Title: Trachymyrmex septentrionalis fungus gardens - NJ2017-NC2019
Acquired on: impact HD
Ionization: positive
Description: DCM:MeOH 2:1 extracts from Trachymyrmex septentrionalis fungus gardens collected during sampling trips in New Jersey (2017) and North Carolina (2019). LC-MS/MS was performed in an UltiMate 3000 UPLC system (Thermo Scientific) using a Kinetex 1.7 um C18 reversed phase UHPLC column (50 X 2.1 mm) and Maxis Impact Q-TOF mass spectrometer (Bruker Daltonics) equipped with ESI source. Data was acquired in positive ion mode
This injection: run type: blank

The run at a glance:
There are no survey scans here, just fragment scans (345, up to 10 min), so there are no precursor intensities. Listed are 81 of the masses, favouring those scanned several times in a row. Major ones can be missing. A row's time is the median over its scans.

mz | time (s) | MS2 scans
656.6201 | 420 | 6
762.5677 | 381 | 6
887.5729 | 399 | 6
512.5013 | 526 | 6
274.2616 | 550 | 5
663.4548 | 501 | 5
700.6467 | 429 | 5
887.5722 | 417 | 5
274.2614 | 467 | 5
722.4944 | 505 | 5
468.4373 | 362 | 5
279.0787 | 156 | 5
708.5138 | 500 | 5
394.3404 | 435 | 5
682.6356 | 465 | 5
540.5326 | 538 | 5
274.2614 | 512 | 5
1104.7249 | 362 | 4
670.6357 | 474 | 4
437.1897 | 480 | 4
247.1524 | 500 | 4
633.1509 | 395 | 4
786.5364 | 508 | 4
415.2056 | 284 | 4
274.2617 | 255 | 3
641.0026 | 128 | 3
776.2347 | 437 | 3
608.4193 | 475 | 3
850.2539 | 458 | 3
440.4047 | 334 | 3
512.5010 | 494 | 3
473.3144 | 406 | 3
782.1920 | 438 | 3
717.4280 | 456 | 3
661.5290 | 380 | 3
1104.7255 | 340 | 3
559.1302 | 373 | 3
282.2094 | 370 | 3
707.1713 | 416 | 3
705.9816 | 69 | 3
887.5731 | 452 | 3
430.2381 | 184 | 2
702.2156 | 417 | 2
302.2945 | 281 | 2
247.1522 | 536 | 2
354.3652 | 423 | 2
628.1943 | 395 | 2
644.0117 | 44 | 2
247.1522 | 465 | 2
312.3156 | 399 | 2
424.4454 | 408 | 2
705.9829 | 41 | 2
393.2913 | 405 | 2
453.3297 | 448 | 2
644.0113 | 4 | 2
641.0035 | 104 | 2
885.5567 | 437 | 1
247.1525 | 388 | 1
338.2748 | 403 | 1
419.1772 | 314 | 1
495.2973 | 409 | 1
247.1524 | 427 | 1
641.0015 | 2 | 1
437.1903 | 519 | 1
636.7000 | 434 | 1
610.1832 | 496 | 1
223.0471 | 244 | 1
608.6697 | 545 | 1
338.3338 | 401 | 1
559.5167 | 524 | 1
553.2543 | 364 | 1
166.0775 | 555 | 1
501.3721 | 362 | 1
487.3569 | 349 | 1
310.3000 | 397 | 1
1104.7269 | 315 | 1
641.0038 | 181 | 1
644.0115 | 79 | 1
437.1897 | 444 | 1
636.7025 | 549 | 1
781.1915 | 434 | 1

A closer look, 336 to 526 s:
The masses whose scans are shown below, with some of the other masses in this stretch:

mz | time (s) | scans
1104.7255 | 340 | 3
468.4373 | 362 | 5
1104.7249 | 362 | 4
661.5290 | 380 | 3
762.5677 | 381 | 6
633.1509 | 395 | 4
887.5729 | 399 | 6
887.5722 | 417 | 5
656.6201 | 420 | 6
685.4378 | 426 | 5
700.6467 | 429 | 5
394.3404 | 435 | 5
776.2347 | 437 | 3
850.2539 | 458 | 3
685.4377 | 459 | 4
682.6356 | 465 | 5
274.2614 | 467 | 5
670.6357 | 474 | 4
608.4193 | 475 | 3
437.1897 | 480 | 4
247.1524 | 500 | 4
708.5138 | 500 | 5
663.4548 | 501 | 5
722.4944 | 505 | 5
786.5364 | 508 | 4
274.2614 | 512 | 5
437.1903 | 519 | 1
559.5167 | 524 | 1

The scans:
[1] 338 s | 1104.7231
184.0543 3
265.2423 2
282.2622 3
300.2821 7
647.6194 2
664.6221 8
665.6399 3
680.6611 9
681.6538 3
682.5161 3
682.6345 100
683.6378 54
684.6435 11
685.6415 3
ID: [M+H]+ of C54H106NO19P; a weak lead is MIPC-D (C24), CCCCCCCCCCCCCCCCCCCCCC(O)C(O)C(=O)NC(COP(=O)(O)OC1C(O)C(O)C(O)C(O)C1OC1OC(CO)C(O)C(O)C1O)C(O)C(O)CCCCCCCCCCCCCC or something close to it.
Peak formulas, by exact mass: 682.6345 C42H84NO5+ | 664.6221 C42H82NO4+
Ranked candidates for C54H106NO19P [M+H]+: 16% MIPC-D (C24), CCCCCCCCCCCCCCCCCCCCCC(O)C(O)C(=O)NC(COP(=O)(O)OC1C(O)C(O)C(O)C(O)C1OC1OC(CO)C(O)C(O)C1O)C(O)C(O)CCCCCCCCCCCCCC | 84% something else

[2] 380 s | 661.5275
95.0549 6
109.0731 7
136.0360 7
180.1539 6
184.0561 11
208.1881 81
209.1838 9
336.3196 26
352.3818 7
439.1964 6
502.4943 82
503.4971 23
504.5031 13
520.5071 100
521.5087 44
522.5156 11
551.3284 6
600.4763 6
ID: Composition C36H74N2O6P+; not identified further.

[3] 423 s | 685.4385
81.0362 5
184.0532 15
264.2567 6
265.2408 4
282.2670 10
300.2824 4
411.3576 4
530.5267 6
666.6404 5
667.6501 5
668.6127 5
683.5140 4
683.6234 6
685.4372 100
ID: Tentative composition C42H63NaO4P+. Another ion of the same compound would help confirm this.

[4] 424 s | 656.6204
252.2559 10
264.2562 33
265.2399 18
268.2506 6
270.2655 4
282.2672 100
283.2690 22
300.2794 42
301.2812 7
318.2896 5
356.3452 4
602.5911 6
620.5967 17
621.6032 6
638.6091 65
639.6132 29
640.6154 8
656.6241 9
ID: Tentative composition C40H82NO5+.

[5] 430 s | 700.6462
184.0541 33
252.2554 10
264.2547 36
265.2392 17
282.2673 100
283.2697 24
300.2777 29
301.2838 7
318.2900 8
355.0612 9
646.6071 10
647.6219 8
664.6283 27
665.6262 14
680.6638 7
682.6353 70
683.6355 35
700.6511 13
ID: Tentative composition C42H86NO6+. This scan alone may not settle the call. Some main peaks are unassigned, so the spectrum may be mixed.

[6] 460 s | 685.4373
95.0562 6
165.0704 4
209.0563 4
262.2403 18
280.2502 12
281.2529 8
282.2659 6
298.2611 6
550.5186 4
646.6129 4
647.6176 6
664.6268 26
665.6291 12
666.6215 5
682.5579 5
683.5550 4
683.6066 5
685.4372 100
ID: Tentative composition C42H63NaO4P+. Another ion of the same compound would help confirm this.

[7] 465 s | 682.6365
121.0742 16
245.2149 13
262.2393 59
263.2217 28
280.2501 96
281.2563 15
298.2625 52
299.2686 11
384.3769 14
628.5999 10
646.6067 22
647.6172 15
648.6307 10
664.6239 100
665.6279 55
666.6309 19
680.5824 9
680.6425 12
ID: [M+H]+ of Cer 42:1;O4, C42H83NO5.

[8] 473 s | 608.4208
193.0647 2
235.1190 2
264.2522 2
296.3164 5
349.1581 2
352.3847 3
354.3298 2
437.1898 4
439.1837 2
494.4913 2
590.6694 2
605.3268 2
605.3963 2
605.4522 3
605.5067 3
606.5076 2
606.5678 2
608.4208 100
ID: Tentative composition C36H60NNaO3P+. Another ion of the same compound would help confirm this.

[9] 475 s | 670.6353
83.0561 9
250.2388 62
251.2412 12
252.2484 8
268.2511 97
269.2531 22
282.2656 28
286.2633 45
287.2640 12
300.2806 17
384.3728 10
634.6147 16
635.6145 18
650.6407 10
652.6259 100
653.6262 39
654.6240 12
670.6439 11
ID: Tentative composition C41H84NO5+. Some main peaks are unassigned, so the spectrum may be mixed.

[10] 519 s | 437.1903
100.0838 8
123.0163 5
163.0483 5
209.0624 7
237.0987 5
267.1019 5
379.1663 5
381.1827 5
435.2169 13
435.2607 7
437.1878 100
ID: Tentative composition C25H29N2O3S+. This scan alone may not settle the call.

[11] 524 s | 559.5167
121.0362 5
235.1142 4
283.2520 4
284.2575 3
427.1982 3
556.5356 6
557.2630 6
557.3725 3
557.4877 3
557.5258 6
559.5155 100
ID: Reads as inorganic or metal-containing ion. This scan alone may not settle the call.

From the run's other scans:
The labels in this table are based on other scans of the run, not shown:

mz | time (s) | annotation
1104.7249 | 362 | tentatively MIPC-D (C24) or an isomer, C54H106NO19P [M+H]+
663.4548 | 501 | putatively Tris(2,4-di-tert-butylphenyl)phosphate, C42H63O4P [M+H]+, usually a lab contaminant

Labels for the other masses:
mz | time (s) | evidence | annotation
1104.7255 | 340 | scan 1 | tentatively MIPC-D (C24) or an isomer, C54H106NO19P [M+H]+
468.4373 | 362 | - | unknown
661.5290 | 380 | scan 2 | probably C36H74N2O6P+
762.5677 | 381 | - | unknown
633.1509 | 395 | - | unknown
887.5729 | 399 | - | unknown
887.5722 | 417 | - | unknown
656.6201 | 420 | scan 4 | tentatively C40H82NO5+
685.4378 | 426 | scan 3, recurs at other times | tentatively C42H63NaO4P+ (perhaps background, or a peak's tail)
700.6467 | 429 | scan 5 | tentatively C42H86NO6+ (the spectrum may be mixed)
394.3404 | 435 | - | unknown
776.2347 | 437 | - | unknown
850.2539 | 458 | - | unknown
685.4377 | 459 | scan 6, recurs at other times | tentatively C42H63NaO4P+ (perhaps background, or a peak's tail)
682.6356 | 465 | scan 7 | likely Cer 42:1;O4, C42H83NO5 [M+H]+
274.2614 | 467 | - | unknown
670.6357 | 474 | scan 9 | tentatively C41H84NO5+ (the spectrum may be mixed)
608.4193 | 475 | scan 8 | tentatively C36H60NNaO3P+
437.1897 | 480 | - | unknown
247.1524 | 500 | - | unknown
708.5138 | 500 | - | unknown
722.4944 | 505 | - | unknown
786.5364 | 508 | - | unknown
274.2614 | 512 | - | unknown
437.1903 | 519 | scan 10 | tentatively C25H29N2O3S+
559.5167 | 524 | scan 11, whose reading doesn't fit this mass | unknown